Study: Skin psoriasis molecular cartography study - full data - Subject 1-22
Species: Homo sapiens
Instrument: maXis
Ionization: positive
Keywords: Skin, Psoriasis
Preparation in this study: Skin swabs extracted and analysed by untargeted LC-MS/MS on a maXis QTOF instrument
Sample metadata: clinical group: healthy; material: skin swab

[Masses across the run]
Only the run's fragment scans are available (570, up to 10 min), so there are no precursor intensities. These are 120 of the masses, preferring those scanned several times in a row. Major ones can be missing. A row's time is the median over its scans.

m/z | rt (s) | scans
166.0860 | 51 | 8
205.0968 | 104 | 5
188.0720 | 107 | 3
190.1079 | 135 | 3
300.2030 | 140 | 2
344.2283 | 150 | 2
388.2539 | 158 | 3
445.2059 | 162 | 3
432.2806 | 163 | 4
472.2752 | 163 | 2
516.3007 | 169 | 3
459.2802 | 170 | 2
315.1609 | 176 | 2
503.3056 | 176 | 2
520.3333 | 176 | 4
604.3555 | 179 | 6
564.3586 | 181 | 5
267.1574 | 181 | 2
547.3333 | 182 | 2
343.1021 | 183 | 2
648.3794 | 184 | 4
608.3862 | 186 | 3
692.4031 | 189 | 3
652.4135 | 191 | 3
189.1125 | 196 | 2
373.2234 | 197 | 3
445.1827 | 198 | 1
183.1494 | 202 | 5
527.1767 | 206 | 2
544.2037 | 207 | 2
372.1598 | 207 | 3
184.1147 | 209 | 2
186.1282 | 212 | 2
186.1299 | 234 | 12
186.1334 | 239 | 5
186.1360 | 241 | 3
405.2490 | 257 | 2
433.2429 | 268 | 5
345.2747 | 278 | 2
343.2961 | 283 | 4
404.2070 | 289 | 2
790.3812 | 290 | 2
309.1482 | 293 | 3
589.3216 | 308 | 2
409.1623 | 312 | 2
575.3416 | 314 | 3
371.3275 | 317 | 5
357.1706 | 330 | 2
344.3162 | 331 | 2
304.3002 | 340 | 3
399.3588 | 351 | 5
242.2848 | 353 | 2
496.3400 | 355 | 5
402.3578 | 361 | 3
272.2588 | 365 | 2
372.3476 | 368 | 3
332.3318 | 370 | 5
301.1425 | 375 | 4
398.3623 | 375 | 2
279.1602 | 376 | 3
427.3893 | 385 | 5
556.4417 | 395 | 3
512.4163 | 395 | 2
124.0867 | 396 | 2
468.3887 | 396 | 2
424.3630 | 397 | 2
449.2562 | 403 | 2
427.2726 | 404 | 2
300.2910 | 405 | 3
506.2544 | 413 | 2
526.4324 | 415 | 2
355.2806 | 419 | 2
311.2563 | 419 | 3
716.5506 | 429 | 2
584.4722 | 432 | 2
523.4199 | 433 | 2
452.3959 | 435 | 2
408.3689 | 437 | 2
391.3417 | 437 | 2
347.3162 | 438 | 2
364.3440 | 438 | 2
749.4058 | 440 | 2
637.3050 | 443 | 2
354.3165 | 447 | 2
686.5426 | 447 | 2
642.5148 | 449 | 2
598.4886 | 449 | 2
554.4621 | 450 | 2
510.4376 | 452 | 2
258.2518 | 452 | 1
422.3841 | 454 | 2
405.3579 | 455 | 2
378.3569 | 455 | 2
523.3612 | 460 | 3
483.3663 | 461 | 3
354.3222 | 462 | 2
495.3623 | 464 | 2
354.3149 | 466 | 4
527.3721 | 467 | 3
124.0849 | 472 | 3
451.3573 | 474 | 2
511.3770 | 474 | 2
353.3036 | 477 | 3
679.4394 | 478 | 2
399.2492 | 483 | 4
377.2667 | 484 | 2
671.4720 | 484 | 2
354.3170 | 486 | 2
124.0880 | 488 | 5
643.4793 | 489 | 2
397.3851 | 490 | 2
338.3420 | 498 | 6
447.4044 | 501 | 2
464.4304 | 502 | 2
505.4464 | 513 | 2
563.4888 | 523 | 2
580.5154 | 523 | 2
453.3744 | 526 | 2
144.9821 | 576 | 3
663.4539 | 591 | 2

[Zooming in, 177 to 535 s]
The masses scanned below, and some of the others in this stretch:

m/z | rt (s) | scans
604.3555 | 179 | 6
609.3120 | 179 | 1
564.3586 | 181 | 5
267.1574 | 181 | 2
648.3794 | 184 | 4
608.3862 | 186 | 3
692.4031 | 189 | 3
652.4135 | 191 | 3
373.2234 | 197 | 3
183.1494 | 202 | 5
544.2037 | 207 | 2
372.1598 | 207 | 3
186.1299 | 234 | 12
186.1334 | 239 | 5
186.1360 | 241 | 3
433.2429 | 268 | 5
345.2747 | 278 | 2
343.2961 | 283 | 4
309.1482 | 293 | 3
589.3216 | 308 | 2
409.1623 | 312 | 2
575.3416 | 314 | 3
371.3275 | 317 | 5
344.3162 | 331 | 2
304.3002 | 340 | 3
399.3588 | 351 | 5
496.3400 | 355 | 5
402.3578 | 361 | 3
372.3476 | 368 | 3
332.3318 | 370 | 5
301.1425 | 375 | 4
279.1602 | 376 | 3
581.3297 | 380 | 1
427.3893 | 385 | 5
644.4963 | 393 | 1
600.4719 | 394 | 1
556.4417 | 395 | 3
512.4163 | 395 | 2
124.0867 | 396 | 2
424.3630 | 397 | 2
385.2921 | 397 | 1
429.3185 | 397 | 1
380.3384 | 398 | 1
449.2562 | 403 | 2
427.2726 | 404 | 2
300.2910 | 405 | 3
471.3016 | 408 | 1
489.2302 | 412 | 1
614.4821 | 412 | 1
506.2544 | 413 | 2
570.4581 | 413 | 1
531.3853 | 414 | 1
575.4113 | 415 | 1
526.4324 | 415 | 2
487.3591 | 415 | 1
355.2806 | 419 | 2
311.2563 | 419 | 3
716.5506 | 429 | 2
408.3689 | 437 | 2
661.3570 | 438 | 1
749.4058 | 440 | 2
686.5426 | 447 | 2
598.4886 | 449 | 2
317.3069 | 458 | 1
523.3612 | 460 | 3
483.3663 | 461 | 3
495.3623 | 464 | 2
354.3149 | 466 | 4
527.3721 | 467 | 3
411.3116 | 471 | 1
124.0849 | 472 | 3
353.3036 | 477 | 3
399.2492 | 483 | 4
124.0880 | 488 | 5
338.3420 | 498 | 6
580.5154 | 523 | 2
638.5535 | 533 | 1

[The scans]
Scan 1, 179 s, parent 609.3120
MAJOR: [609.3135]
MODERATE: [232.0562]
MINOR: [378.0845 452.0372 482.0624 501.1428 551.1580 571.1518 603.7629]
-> Ion formula probably C26H50NaO14+. This ion alone may not settle the call.

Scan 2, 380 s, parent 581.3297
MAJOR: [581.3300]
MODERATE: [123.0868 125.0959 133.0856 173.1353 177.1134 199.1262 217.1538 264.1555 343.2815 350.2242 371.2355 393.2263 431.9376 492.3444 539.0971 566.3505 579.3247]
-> Ion formula probably C29H50NaO10+. This ion alone may not settle the call.

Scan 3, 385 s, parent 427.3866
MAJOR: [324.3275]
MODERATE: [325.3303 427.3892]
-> [M+H]+ of C25H50N2O3; a weak lead is carboxymethyl-dimethyl-[3-(octadecanoylamino)propyl]azanium, CCCCCCCCCCCCCCCCCC(=O)NCCC[N+](C)(C)CC(=O)[O-] or something close to it. Confidence 0.69.
Peaks: m/z 324.3275 C21H42NO+ | m/z 427.3892 C25H51N2O3+ (precursor)

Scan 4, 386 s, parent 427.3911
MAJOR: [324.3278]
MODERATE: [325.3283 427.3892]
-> [M+H]+ of C25H50N2O3; a weak lead is carboxymethyl-dimethyl-[3-(octadecanoylamino)propyl]azanium, CCCCCCCCCCCCCCCCCC(=O)NCCC[N+](C)(C)CC(=O)[O-] or something close to it. A better scan would help confirm this. Confidence 0.55.
Peaks: m/z 324.3278 C21H42NO+ | m/z 427.3892 C25H51N2O3+ (precursor)

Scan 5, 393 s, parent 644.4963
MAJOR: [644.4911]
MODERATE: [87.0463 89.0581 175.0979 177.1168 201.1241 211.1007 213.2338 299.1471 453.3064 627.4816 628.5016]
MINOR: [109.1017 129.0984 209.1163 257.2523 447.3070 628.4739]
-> The ion is C32H70NO11+. A better scan would help confirm this.

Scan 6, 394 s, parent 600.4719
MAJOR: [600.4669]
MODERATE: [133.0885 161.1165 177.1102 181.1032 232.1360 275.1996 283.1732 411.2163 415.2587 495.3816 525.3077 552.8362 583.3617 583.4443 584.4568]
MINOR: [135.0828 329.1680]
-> The ion is C30H66NO10+. A better scan would help confirm this.

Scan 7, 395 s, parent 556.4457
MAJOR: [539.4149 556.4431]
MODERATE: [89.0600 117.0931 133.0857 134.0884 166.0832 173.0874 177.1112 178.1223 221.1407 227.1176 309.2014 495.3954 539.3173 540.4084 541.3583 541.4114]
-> The ion is C28H62NO9+. A better scan would help confirm this. Confidence 0.92.
Peaks: m/z 89.0600 C4H9O2+ | m/z 133.0857 C6H13O3+ | m/z 177.1112 C8H17O4+ | m/z 178.1223 C11H16NO+ | m/z 221.1407 C13H19NO2+• | m/z 539.4149 C28H59O9+ loss of NH3 | m/z 540.4084 C27H58NO9+ loss of CH4 | m/z 556.4431 C28H62NO9+ (precursor)

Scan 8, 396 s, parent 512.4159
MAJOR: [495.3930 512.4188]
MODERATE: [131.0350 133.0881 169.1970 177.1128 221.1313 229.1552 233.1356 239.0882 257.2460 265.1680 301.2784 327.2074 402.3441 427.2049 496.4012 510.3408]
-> Ion formula probably C26H58NO8+.

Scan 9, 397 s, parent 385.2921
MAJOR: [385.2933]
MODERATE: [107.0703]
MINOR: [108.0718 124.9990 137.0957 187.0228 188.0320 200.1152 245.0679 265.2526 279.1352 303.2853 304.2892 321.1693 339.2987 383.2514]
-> [M+Na]+ of C20H42O5; a weak lead is 3,6,9,12-Tetraoxatetracosan-1-ol, CCCCCCCCCCCCOCCOCCOCCOCCO or something close to it. This ion alone may not settle the call. Confidence 0.52.
Peaks: m/z 107.0703 C4H11O3+ | m/z 137.0957 C9H13O+ | m/z 265.2526 C18H33O+ | m/z 385.2933 C20H42NaO5+ (precursor)

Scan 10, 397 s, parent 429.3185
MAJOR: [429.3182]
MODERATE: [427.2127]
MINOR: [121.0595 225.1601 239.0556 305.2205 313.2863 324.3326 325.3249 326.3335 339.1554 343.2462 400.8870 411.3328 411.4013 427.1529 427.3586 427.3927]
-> Ion formula probably C24H45O6+. A better scan would help confirm this.

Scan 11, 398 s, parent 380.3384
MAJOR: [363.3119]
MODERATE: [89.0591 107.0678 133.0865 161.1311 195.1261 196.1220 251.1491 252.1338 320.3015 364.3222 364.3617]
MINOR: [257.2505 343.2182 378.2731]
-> Comes out with scan 9, and together they fit one molecule, C20H42O5, as [M+Na]+ there and [M+NH4]+ here. Likely 3,6,9,12-Tetraoxatetracosan-1-ol, CCCCCCCCCCCCOCCOCCOCCOCCO or a close isomer (C20H42O5, [M+NH4]+). Confidence 0.77.
Peaks: m/z 161.1311 C12H17+ | m/z 363.3119 C20H43O5+ loss of NH3

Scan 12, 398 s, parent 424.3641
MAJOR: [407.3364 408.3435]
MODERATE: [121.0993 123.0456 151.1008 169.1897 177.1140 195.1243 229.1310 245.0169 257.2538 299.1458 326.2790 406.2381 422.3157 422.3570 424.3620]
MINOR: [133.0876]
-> Likely Laureth-5, CCCCCCCCCCCCOCCOCCOCCOCCOCCO or a close isomer (C22H46O6, [M+NH4]+). A better scan would help confirm this. Confidence 0.74.
Peaks: m/z 407.3364 C22H47O6+ loss of NH3

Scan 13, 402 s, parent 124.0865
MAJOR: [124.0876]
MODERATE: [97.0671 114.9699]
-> The ion is C6H10N3+. A better scan would help confirm this.

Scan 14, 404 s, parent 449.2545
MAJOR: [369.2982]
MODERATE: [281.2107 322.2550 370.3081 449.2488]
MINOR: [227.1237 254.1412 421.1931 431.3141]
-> [M+Na]+ of C20H42O7S; a weak lead is 2-[2-(2-tetradecoxyethoxy)ethoxy]ethyl hydrogen sulfate, CCCCCCCCCCCCCCOCCOCCOCCOS(=O)(=O)O or something close to it. Confidence 0.56.
Peaks: m/z 227.1237 C10H20NaO4+ | m/z 281.2107 C17H29O3+ | m/z 369.2982 C20H42NaO4+ loss of SO3 | m/z 449.2488 C20H42NaO7S+ (precursor)

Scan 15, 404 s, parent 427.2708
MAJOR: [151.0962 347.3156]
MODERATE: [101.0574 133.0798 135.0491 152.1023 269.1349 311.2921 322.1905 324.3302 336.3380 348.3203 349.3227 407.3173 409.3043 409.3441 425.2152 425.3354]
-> Elutes with scan 14, and the two masses fit one molecule, C20H42O7S, as [M+Na]+ there and [M+H]+ here. That would make the ion C20H43O7S+.

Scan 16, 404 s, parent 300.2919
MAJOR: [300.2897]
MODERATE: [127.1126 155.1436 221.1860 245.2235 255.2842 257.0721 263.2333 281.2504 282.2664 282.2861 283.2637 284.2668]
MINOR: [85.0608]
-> The ion is C18H38NO2+. A better scan would help confirm this.

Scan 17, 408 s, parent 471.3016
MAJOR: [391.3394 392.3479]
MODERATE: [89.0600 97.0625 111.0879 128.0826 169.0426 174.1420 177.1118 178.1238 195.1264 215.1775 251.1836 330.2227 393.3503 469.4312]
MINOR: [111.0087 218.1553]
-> Ion formula probably C22H47O8S+. A better scan would help confirm this. Confidence 0.70.
Structure candidates for C22H46O8S [M+H]+, most likely first: CCCCCCCCCCCCCCOCCOCCOCCOCCOS(=O)(=O)O (0.27) | CCCCCCCCCCCCOCCOCCOCCOCC(CC)OS(=O)(=O)O (0.09) | CCCCCCCCCCOCCCOCCCOCCCOCCCOS(=O)(=O)O (0.04) | something else (0.60)
Peaks: m/z 89.0600 C4H9O2+ | m/z 111.0087 C5H3O3+ | m/z 177.1118 C8H17O4+ | m/z 215.1775 C16H23+ | m/z 391.3394 C22H47O5+ loss of SO3

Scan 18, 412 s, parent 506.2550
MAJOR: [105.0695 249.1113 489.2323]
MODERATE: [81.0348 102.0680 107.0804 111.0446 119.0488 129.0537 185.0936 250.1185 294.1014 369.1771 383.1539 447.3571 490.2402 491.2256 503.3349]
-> The ion is C30H36NO6+. A better scan would help confirm this.

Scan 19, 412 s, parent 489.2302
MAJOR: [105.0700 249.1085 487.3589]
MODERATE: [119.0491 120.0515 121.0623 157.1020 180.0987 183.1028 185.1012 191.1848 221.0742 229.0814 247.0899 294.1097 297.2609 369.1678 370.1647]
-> Ion formula probably C30H33O6+. This ion alone may not settle the call. Confidence 0.60.
Peaks: m/z 105.0700 C8H9+ | m/z 119.0491 C8H7O+ | m/z 157.1020 C12H13+ | m/z 183.1028 C10H15O3+ | m/z 294.1097 C15H18O6+• | m/z 369.1678 C22H25O5+

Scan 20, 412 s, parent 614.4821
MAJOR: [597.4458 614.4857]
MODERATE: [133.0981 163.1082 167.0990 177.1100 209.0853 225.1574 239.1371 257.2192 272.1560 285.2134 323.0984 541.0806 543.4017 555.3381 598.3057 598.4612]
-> Ion formula probably C31H68NO10+. A better scan would help confirm this.

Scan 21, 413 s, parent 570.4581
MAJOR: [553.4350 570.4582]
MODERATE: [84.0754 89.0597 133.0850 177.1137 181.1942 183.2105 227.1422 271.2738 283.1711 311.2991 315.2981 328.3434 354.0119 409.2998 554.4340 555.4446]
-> Ion formula probably C29H64NO9+. This ion alone may not settle the call.

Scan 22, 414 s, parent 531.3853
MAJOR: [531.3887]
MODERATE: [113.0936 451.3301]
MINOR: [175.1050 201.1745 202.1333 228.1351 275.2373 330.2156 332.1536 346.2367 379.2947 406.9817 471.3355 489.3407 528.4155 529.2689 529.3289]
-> Ion formula probably C27H56NaO8+. This ion alone may not settle the call.

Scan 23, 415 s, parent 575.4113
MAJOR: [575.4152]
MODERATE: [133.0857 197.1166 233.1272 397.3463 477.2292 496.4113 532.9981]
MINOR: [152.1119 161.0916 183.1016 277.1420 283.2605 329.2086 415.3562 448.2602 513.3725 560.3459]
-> Ion formula probably C29H60NaO9+. This ion alone may not settle the call.

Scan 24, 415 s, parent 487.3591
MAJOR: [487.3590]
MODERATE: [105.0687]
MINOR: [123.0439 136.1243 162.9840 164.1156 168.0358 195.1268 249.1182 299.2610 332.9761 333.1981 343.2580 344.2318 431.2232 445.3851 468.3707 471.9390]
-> Ion formula probably C25H52NaO7+. This ion alone may not settle the call.

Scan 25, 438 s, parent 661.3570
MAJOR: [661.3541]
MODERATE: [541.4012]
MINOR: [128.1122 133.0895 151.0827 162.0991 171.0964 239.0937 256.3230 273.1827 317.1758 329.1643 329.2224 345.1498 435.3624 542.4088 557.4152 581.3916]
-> Mass differences fit HPO3 to 581.3916. No confident formula. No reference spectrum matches.

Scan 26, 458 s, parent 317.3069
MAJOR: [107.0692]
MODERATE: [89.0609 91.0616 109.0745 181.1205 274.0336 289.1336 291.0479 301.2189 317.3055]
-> Ion formula probably C19H41O3+. A better scan would help confirm this. Confidence 0.79.
Peaks: m/z 107.0692 C4H11O3+ | m/z 317.3055 C19H41O3+ (precursor)

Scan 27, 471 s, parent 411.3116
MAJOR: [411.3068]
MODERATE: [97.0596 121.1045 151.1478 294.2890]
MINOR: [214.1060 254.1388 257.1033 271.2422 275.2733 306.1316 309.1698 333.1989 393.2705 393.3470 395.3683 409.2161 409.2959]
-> Ion formula probably C24H43O5+. A better scan would help confirm this.

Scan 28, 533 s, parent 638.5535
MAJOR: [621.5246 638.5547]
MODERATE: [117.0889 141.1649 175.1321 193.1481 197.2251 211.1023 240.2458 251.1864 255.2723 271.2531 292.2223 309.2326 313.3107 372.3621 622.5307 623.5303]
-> Ion formula probably C35H76NO8+. This ion alone may not settle the call.

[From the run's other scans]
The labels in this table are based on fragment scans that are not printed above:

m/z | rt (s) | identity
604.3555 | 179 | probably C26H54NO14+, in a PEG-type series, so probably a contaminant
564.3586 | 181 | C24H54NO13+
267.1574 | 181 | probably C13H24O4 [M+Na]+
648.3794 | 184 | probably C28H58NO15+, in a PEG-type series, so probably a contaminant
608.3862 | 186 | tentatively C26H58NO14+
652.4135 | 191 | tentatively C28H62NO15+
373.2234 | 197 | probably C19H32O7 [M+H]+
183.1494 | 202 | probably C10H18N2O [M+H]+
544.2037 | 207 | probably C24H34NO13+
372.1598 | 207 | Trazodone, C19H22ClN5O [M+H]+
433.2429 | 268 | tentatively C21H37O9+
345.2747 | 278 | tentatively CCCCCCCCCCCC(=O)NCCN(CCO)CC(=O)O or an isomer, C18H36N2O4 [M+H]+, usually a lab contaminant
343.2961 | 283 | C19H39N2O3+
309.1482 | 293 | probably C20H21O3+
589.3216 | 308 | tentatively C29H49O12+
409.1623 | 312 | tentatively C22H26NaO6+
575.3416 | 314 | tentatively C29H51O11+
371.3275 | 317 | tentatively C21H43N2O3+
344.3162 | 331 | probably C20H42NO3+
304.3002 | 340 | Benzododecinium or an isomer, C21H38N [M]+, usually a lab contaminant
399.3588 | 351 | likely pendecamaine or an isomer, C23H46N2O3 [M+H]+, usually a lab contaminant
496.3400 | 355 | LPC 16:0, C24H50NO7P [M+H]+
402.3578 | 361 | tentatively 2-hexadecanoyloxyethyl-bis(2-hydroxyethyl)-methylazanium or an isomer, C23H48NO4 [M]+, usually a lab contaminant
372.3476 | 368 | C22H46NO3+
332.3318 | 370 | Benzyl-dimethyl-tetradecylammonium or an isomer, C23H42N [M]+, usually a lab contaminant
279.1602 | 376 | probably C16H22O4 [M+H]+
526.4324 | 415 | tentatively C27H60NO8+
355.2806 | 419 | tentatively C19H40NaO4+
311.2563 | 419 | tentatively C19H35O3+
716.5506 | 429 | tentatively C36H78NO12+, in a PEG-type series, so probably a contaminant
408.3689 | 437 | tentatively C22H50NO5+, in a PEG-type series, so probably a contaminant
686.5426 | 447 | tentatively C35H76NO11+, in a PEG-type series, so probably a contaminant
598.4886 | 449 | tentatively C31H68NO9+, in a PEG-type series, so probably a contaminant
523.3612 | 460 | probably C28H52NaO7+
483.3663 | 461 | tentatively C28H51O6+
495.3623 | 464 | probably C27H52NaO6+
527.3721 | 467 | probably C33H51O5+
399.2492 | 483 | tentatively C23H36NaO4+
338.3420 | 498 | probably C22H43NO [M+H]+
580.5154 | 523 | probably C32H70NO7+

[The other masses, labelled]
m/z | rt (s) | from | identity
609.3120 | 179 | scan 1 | tentatively C26H50NaO14+
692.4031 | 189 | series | likely an ethoxylated polymer, in a series with steps of C2H4O
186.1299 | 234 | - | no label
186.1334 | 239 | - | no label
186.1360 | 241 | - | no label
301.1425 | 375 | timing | probably [M+Na]+ of the molecule that gives 279.1602 (C16H22O4)
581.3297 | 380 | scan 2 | tentatively C29H50NaO10+
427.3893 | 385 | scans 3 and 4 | tentatively carboxymethyl-dimethyl-[3-(octadecanoylamino)propyl]azanium or an isomer, C25H50N2O3 [M+H]+, usually a lab contaminant
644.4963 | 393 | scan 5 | probably C32H70NO11+, in a PEG-type series, so probably a contaminant
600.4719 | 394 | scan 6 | probably C30H66NO10+, in a PEG-type series, so probably a contaminant
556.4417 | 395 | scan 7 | probably C28H62NO9+, in a PEG-type series, so probably a contaminant
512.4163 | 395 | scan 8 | tentatively C26H58NO8+, in a PEG-type series, so probably a contaminant
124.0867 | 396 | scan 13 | probably C6H10N3+
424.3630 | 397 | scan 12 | likely Laureth-5 or an isomer, C22H46O6 [M+NH4]+, usually a lab contaminant
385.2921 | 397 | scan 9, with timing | probably [M+Na]+ of the molecule that gives 380.3384 (likely 3,6,9,12-Tetraoxatetracosan-1-ol or an isomer), usually a lab contaminant
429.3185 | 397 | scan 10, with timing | tentatively C24H45O6+, though it may just be [M+Na]+ of the molecule that gives 424.3630 (likely Laureth-5 or an isomer), usually a lab contaminant
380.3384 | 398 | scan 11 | likely 3,6,9,12-Tetraoxatetracosan-1-ol or an isomer, C20H42O5 [M+NH4]+, usually a lab contaminant
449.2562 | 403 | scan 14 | tentatively 2-[2-(2-tetradecoxyethoxy)ethoxy]ethyl hydrogen sulfate or an isomer, C20H42O7S [M+Na]+, usually a lab contaminant
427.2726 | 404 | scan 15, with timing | probably [M+H]+ of the molecule that gives 449.2562 (C20H42O7S), usually a lab contaminant
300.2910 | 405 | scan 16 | probably C18H38NO2+
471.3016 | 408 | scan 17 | tentatively C22H47O8S+
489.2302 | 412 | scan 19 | tentatively C30H33O6+
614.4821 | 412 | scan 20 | tentatively C31H68NO10+
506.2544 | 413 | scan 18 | probably C30H36NO6+
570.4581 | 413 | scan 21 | tentatively C29H64NO9+
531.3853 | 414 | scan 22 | tentatively C27H56NaO8+
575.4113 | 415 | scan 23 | tentatively C29H60NaO9+
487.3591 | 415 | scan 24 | tentatively C25H52NaO7+
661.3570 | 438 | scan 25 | no label
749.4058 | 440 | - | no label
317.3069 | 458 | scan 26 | tentatively C19H41O3+
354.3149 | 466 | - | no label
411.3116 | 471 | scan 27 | tentatively C24H43O5+
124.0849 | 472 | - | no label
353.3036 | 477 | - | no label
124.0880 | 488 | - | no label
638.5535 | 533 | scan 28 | tentatively C35H76NO8+

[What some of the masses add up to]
- At 376 s, 2 masses probably come from one molecule, C16H22O4: 279.1602 [M+H]+ and 301.1425 [M+Na]+.
- At 398 s, 2 masses probably come from one molecule, likely 3,6,9,12-Tetraoxatetracosan-1-ol or an isomer (C20H42O5), usually a lab contaminant: 380.3384 [M+NH4]+ and 385.2921 [M+Na]+.
- At 403 s, 2 masses probably come from one molecule, tentatively 2-[2-(2-tetradecoxyethoxy)ethoxy]ethyl hydrogen sulfate or an isomer (C20H42O7S), usually a lab contaminant: 449.2562 [M+Na]+ and 427.2726 [M+H]+.